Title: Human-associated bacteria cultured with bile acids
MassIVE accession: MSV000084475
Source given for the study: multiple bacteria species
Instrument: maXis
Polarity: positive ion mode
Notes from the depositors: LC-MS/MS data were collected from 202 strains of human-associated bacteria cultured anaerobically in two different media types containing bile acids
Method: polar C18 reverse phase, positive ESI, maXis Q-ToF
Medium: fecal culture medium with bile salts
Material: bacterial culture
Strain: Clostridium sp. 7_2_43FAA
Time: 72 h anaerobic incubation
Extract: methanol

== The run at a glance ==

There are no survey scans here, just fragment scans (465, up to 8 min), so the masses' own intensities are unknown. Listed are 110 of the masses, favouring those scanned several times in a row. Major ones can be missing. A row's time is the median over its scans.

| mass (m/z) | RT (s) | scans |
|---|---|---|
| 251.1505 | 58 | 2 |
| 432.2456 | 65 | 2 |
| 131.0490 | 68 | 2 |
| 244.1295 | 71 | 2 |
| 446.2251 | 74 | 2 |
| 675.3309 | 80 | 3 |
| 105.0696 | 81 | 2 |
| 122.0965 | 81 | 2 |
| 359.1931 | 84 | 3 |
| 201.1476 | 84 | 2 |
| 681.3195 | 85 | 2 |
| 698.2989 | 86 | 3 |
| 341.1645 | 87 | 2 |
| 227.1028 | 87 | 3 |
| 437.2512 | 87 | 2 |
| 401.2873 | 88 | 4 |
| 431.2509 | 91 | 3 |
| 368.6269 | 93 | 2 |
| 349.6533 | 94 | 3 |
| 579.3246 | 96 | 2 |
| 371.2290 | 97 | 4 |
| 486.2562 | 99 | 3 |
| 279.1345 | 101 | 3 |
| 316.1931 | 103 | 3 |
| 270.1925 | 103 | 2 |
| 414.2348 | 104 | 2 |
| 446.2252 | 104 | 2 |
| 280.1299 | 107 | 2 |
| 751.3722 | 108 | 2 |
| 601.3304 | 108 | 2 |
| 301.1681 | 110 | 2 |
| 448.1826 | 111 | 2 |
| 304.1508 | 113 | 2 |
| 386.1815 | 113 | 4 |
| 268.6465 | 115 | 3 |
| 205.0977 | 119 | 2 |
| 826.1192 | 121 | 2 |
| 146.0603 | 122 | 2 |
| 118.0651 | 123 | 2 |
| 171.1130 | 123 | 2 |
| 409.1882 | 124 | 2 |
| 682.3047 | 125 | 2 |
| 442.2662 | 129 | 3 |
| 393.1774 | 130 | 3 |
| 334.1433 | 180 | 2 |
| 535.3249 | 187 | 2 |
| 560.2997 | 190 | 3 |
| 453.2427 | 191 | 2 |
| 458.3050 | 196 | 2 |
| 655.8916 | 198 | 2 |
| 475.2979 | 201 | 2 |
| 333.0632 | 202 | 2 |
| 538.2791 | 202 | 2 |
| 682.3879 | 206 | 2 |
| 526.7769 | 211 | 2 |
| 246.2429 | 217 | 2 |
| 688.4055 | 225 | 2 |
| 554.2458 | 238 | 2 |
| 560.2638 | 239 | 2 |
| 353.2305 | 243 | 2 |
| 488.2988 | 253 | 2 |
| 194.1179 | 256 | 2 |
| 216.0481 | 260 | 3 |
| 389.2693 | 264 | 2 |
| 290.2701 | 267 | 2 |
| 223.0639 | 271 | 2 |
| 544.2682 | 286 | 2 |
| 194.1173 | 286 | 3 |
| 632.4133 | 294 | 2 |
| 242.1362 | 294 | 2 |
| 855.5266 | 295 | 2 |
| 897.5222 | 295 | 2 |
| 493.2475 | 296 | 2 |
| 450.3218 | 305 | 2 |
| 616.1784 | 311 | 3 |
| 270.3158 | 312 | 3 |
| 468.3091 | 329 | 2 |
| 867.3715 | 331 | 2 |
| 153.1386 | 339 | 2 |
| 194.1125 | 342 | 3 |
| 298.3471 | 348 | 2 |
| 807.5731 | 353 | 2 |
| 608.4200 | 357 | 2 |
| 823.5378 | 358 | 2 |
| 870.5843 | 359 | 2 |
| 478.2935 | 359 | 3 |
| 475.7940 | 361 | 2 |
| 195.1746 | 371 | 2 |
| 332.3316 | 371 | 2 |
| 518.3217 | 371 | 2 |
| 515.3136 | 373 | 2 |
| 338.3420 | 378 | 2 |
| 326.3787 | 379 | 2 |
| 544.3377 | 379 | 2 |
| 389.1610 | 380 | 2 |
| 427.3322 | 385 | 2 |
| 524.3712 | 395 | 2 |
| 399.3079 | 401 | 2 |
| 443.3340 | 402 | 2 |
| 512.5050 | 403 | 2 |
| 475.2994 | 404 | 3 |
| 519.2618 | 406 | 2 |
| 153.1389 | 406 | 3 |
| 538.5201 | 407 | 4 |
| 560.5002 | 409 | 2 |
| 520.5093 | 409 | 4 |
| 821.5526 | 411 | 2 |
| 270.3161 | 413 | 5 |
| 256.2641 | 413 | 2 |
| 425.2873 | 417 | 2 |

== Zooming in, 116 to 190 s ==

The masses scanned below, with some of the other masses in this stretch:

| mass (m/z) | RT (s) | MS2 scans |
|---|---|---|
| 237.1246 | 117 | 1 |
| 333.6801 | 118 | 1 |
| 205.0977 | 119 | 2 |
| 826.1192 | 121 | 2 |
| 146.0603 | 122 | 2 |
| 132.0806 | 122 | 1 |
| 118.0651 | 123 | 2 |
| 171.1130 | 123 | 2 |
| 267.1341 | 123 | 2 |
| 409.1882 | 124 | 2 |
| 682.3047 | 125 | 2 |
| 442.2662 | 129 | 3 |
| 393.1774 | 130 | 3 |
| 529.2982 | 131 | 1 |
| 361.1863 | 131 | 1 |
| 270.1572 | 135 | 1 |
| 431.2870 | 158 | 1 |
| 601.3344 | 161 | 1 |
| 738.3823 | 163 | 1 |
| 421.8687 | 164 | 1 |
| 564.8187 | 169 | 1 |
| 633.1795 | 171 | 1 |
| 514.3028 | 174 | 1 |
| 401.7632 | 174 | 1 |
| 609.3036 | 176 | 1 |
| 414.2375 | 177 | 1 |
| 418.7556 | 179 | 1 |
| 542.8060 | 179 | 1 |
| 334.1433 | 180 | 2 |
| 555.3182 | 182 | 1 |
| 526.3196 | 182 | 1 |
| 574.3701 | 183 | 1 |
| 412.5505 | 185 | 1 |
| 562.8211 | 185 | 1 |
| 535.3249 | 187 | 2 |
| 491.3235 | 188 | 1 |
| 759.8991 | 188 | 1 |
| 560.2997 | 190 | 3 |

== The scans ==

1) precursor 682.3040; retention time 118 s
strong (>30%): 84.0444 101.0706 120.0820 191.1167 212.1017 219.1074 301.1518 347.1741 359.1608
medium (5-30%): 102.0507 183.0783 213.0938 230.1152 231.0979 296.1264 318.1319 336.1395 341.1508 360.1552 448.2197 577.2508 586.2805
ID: Fragments with one fitting formula: 101.0706 C4H9N2O+, 84.0444 C4H6NO+. Commonly read as 84.0444 (glutamate or glutamine fragment), though other structures fit. No formula scored well. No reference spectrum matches.

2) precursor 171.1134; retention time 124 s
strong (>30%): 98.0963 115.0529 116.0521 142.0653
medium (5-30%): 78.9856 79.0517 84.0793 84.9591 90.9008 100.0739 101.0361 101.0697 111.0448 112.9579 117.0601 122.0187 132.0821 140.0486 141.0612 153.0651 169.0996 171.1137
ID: Tentative composition C8H15N2O2+. Some main peaks are unassigned, so the spectrum may be mixed.

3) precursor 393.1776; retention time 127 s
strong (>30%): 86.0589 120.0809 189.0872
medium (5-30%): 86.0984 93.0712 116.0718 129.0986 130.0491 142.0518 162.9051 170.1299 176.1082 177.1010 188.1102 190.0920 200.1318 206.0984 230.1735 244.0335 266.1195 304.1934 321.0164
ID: Tentative composition C18H25N4O6+. (p = 0.52).
Peaks:
86.0589 C4H8NO+
120.0809 C8H10N+
130.0491 C5H8NO3+
142.0518 C9H6N2+•
177.1010 C10H13N2O+
189.0872 C7H13N2O4+

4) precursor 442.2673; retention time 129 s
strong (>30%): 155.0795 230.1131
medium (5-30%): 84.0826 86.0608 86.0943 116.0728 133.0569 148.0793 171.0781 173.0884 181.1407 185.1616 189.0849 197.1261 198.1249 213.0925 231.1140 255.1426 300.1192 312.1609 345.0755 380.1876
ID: C20H36N5O6+; most likely C20H35N5O6 as [M+H]+. No structure assigned. A better scan would help confirm this. (p = 0.92).
Possible structures for C20H35N5O6 [M+H]+ (probability):
CC(C)CC(N)C(=O)NC(C(=O)N1CCCC1C(=O)NC(CC(N)=O)C(=O)O)C(C)C (in silico) (0.08)
CCC(C)C(N)C(=O)NC(C(=O)N1CCCC1C(=O)NC(CC(N)=O)C(=O)O)C(C)C (in silico) (0.05)
other (0.87)
Peaks:
86.0608 C4H8NO+
155.0795 C5H9N5O+•
171.0781 C10H9N3+•
197.1261 C8H15N5O+•
230.1131 C9H16N3O4+
300.1192 C12H18N3O6+

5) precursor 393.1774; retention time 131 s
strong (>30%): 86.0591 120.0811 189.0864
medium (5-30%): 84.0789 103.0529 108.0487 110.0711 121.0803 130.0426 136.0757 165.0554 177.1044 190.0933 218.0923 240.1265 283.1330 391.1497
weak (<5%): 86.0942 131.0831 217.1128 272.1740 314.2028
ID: Tentative composition C18H25N4O6+. (p = 0.54).
Peaks:
86.0591 C4H8NO+
110.0711 C5H8N3+
120.0811 C8H10N+
136.0757 C8H10NO+
189.0864 C7H13N2O4+
218.0923 C11H12N3O2+
272.1740 C16H22N3O+

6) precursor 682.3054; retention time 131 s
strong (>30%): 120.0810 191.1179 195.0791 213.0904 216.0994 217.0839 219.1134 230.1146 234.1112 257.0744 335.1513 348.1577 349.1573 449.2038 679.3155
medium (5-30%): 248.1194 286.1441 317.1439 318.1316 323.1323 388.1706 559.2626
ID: Fragments with one fitting formula: 120.0810 C8H10N+. Commonly read as 120.0810 (phenylalanine immonium), though other structures fit. No formula scored well. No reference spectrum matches.

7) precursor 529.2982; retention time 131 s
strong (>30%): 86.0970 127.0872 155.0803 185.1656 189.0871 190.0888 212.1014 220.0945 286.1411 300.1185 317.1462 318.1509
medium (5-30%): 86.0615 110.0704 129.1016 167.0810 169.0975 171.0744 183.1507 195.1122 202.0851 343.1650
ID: Tentative composition C23H41N6O8+. (p = 0.52).
Possible structures for C23H40N6O8 [M+H]+ (probability):
CCC(C)C(N)C(=O)NC(C(=O)N1CCCC1C(=O)NC(CC(N)=O)C(=O)NC(CO)C(=O)O)C(C)C (0.10)
other (0.90)
Peaks:
86.0970 C5H12N+
110.0704 C5H8N3+
127.0872 C6H11N2O+
129.1016 C6H13N2O+
167.0810 C8H11N2O2+
169.0975 C8H13N2O2+
171.0744 C5H9N5O2+•
195.1122 C10H15N2O2+
202.0851 C12H12NO2+
300.1185 C12H18N3O6+

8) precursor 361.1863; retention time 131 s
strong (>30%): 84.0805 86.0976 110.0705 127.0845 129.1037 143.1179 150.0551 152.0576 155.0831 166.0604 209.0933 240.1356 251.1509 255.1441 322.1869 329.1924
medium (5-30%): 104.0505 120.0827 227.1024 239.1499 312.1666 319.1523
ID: Fragments with one fitting formula: 143.1179 C7H15N2O+, 110.0705 C5H8N3+, 84.0805 C5H10N+. Commonly read as 110.0705 (histidine immonium), 84.0805 (lysine or pipecolate immonium), though other structures fit. No formula scored well. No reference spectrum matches.

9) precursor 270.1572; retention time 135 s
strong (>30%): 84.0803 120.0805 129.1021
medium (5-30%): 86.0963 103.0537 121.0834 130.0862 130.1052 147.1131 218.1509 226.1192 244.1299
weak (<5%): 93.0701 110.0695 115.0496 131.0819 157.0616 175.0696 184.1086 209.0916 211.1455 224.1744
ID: Fragments with one fitting formula: 129.1021 C6H13N2O+, 120.0805 C8H10N+, 103.0537 C8H7+, 86.0963 C5H12N+, 84.0803 C5H10N+. Commonly read as 120.0805 (phenylalanine immonium), 84.0803 (lysine or pipecolate immonium), though other structures fit. No formula scored well. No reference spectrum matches.

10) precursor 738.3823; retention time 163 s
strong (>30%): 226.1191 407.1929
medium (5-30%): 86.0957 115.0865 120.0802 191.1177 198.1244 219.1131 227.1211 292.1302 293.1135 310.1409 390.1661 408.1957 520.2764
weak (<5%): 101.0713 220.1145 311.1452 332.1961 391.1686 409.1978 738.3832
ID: C37H52N7O9+; most likely C37H51N7O9 as [M+H]+. No structure assigned. (p = 0.79).
Possible structures for C37H51N7O9 [M+H]+ (probability):
CC(C)CC(NC(=O)C(C)NC(=O)C(N)Cc1ccccc1)C(=O)N1CCCC1C(=O)NC(CCC(N)=O)C(=O)NC(Cc1ccc(O)cc1)C(=O)O (0.39)
other (0.61)
Peaks:
86.0957 C5H12N+
115.0865 C5H11N2O+
120.0802 C8H10N+
191.1177 C11H15N2O+
219.1131 C12H15N2O2+
226.1191 C10H16N3O3+
332.1961 C18H26N3O3+
407.1929 C19H27N4O6+
738.3832 precursor

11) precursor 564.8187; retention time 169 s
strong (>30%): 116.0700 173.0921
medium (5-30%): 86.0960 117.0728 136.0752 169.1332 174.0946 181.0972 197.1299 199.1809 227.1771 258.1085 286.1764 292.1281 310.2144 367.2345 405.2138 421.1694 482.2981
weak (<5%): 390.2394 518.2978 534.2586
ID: Fragments with one fitting formula: 116.0700 C5H10NO2+, 86.0960 C5H12N+. Commonly read as 86.0960 (leucine or isoleucine immonium), though other structures fit. No formula scored well. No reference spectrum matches.

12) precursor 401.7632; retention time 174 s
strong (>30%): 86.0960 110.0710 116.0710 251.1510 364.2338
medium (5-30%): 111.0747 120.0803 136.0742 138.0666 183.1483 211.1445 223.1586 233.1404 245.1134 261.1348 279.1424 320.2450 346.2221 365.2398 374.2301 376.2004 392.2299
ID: Fragments with one fitting formula: 120.0803 C8H10N+, 116.0710 C5H10NO2+, 86.0960 C5H12N+. Commonly read as 86.0960 (leucine or isoleucine immonium), though other structures fit. No formula scored well. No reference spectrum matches.

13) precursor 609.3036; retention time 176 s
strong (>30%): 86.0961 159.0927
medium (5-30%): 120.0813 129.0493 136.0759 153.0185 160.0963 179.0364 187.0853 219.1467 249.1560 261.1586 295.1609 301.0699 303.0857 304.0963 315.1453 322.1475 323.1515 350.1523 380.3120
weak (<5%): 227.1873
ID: Tentative composition C31H41N6O7+. (p = 0.54).
Peaks:
86.0961 C5H12N+
120.0813 C8H10N+
136.0759 C8H10NO+
153.0185 C7H5O4+
187.0853 C11H11N2O+
249.1560 C9H21N4O4+
261.1586 C15H21N2O2+
295.1609 C10H23N4O6+
304.0963 C19H14NO3+
315.1453 C16H19N4O3+

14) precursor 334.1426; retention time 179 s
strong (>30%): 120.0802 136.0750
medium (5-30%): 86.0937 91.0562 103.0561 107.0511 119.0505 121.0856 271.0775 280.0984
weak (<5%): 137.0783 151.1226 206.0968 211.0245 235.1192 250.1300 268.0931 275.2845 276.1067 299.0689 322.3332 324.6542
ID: Tentative composition C21H20NO3+. (p = 0.58).
Possible structures for C21H19NO3 [M+H]+ (probability):
CC(=O)NC(Cc1ccccc1)C(=O)Oc1ccc2ccccc2c1 (0.47)
other (0.53)
Peaks:
120.0802 C8H10N+
136.0750 C8H10NO+
206.0968 C15H12N+

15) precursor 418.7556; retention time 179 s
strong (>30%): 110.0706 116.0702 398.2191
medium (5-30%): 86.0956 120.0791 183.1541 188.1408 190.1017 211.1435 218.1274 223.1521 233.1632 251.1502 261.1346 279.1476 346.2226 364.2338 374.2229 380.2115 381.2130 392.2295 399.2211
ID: Fragments with one fitting formula: 116.0702 C5H10NO2+, 110.0706 C5H8N3+, 86.0956 C5H12N+. Commonly read as 110.0706 (histidine immonium), 86.0956 (leucine or isoleucine immonium), though other structures fit. No formula scored well. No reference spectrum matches.

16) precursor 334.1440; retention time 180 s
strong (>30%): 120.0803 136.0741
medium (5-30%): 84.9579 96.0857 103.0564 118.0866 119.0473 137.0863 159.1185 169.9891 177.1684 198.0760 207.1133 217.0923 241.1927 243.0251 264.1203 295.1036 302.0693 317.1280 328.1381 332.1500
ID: C21H20NO3+; most likely C21H19NO3 as [M+H]+. No structure assigned. Some main peaks are unassigned, so the spectrum may be mixed.

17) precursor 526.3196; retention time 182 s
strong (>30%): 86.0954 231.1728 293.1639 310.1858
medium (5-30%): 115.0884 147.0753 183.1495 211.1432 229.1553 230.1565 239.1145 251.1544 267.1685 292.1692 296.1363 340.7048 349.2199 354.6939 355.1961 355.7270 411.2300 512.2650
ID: Fragments with one fitting formula: 147.0753 C5H11N2O3+, 86.0954 C5H12N+. Commonly read as 86.0954 (leucine or isoleucine immonium), though other structures fit. No formula scored well. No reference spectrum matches.

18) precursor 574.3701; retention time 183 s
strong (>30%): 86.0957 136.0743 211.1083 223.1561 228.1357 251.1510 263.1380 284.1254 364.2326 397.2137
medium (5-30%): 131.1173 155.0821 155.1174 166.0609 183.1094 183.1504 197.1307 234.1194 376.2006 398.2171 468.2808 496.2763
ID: Fragments with one fitting formula: 86.0957 C5H12N+. Commonly read as 86.0957 (leucine or isoleucine immonium), though other structures fit. No formula scored well. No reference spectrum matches.

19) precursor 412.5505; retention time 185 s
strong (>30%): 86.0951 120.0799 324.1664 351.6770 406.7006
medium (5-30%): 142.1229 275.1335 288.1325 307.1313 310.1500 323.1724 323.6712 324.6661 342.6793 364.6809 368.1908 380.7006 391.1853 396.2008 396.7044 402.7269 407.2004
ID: Fragments with one fitting formula: 142.1229 C8H16NO+, 120.0799 C8H10N+. Commonly read as 120.0799 (phenylalanine immonium), though other structures fit. No formula scored well. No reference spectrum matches.

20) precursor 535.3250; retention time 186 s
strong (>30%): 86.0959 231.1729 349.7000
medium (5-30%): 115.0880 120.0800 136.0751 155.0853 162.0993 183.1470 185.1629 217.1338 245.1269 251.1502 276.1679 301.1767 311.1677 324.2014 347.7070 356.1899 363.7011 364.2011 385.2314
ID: Fragments with one fitting formula: 155.0853 C12H11+, 120.0800 C8H10N+, 86.0959 C5H12N+. Commonly read as 86.0959 (leucine or isoleucine immonium), though other structures fit. No formula scored well. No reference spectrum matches.

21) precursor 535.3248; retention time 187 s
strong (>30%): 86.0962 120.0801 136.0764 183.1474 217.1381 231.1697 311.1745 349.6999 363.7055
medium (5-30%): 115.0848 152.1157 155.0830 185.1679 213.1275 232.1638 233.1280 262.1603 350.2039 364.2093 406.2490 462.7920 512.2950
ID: Fragments with one fitting formula: 120.0801 C8H10N+, 86.0962 C5H12N+. Commonly read as 120.0801 (phenylalanine immonium), 86.0962 (leucine or isoleucine immonium), though other structures fit. No formula scored well. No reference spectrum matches.

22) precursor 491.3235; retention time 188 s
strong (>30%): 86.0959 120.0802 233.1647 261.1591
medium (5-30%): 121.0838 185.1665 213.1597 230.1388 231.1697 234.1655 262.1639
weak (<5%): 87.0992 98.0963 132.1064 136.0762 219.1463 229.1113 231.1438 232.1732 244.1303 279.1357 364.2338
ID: [M+H]+ of C26H42N4O5; a weak lead is CCC(C)C(NC(=O)C(NC(=O)C(CC(C)C)NC(=O)C(N)Cc1ccccc1)C(C)C)C(=O)O or something close to it. (p = 0.52).
Possible structures for C26H42N4O5 [M+H]+ (probability):
CCC(C)C(NC(=O)C(NC(=O)C(CC(C)C)NC(=O)C(N)Cc1ccccc1)C(C)C)C(=O)O (0.13)
other (0.87)
Peaks:
86.0959 C5H12N+
98.0963 C6H12N+
120.0802 C8H10N+
213.1597 C11H21N2O2+
230.1388 C11H20NO4+
231.1697 C11H23N2O3+
233.1647 C14H21N2O+
261.1591 C15H21N2O2+

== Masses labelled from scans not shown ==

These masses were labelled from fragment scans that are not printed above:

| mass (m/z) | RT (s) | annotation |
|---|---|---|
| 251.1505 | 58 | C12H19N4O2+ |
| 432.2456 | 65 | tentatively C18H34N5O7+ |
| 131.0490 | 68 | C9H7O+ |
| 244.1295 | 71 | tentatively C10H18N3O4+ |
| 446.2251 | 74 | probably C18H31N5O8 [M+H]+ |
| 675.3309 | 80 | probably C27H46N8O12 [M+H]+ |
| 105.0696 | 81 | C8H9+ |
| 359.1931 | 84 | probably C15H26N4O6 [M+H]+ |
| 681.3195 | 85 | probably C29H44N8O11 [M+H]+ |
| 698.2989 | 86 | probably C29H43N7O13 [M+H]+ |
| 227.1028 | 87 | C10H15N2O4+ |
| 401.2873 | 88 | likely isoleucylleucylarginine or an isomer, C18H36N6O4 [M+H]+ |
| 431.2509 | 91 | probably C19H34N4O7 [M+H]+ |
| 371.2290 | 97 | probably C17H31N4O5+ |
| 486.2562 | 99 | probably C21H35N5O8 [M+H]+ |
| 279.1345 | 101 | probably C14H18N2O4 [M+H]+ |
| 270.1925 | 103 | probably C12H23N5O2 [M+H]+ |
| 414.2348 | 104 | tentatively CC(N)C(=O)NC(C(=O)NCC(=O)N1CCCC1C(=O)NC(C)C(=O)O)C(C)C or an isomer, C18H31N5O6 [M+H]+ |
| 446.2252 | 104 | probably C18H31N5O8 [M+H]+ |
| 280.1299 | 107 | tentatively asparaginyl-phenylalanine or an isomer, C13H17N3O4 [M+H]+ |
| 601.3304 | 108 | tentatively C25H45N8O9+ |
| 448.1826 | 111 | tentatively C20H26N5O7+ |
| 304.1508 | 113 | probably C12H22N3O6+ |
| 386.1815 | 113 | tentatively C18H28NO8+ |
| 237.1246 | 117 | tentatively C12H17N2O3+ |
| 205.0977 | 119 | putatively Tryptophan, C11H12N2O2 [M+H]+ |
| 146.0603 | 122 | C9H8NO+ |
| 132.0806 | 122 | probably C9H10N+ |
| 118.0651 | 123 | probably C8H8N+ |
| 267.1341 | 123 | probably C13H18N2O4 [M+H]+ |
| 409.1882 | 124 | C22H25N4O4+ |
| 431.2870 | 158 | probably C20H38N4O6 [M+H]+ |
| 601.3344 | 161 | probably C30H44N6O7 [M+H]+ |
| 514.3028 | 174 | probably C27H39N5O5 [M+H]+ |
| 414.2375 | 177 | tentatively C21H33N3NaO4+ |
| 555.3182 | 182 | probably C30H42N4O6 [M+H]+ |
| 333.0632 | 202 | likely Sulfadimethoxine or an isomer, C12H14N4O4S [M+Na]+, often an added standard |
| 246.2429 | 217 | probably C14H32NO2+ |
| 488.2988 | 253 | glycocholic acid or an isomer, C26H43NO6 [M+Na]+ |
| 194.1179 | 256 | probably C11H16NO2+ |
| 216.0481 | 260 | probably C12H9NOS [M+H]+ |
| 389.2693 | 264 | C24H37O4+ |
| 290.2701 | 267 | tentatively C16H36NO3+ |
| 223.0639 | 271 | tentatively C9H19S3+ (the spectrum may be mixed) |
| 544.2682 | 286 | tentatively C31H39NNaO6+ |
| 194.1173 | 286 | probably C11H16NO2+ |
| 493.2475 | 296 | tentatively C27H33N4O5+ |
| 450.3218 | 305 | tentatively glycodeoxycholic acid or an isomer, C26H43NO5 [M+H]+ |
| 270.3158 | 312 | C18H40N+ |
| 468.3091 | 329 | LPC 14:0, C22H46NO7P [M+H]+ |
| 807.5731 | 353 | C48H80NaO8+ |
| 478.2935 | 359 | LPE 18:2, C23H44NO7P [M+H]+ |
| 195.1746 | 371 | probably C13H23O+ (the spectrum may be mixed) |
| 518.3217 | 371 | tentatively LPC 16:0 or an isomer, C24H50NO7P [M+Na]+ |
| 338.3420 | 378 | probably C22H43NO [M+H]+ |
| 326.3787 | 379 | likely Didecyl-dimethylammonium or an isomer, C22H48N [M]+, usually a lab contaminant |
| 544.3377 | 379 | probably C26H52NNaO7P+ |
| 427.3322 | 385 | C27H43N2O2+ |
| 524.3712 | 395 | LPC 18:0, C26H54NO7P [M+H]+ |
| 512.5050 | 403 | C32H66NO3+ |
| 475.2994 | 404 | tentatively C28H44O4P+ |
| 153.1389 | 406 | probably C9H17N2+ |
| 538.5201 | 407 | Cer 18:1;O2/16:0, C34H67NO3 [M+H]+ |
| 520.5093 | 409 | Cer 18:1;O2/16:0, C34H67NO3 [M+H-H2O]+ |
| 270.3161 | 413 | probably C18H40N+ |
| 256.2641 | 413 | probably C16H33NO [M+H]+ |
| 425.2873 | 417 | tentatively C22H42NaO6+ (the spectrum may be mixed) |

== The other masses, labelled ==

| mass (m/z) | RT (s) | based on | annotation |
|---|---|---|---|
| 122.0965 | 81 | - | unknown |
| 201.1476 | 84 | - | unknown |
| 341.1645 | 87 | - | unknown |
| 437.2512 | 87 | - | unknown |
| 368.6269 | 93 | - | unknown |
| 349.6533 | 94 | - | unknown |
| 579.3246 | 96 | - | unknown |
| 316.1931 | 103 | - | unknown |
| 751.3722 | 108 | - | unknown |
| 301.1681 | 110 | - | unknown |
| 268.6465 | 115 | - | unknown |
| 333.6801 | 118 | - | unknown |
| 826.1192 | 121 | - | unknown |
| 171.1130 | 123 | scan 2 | tentatively C8H15N2O2+ (the spectrum may be mixed) |
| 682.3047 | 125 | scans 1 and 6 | unknown |
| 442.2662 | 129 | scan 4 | probably C20H35N5O6 [M+H]+ |
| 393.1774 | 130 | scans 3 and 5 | tentatively C18H25N4O6+ |
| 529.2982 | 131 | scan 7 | tentatively C23H41N6O8+ |
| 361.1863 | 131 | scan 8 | unknown |
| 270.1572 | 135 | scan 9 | unknown |
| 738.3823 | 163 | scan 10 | probably C37H51N7O9 [M+H]+ |
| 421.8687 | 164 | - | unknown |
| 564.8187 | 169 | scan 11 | unknown |
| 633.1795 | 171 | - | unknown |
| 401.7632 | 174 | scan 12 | unknown |
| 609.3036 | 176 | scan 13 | tentatively C31H41N6O7+ |
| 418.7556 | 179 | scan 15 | unknown |
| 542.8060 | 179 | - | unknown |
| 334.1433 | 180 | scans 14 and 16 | probably C21H19NO3 [M+H]+ (the spectrum may be mixed) |
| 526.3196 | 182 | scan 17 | unknown |
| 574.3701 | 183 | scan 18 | unknown |
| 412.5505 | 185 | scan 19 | unknown |
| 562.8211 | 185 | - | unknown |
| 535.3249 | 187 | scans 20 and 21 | unknown |
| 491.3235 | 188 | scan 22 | tentatively CCC(C)C(NC(=O)C(NC(=O)C(CC(C)C)NC(=O)C(N)Cc1ccccc1)C(C)C)C(=O)O or an isomer, C26H42N4O5 [M+H]+ |
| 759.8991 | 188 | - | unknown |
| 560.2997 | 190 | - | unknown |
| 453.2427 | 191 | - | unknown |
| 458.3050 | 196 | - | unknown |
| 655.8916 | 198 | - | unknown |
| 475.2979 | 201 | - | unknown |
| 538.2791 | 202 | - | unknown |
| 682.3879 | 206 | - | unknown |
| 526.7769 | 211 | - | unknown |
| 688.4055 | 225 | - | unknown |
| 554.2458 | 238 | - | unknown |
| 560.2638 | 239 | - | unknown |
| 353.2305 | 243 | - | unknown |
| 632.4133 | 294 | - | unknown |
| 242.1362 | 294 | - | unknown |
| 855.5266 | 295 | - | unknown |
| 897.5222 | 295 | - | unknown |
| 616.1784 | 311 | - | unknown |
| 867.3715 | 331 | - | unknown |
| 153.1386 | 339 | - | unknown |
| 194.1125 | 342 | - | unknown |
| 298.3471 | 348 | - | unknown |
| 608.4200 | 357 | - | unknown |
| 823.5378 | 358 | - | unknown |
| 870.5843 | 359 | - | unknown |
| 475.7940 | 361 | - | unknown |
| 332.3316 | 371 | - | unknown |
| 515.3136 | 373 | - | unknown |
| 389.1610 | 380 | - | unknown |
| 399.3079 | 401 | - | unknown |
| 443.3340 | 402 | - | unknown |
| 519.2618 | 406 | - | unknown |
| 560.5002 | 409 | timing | probably [M+Na]+ of the molecule that gives 538.5201 (Cer 18:1;O2/16:0) |
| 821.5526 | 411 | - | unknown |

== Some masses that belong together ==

- At 407 s, 2 masses probably come from one molecule, Cer 18:1;O2/16:0 (C34H67NO3): 538.5201 [M+H]+ and 560.5002 [M+Na]+.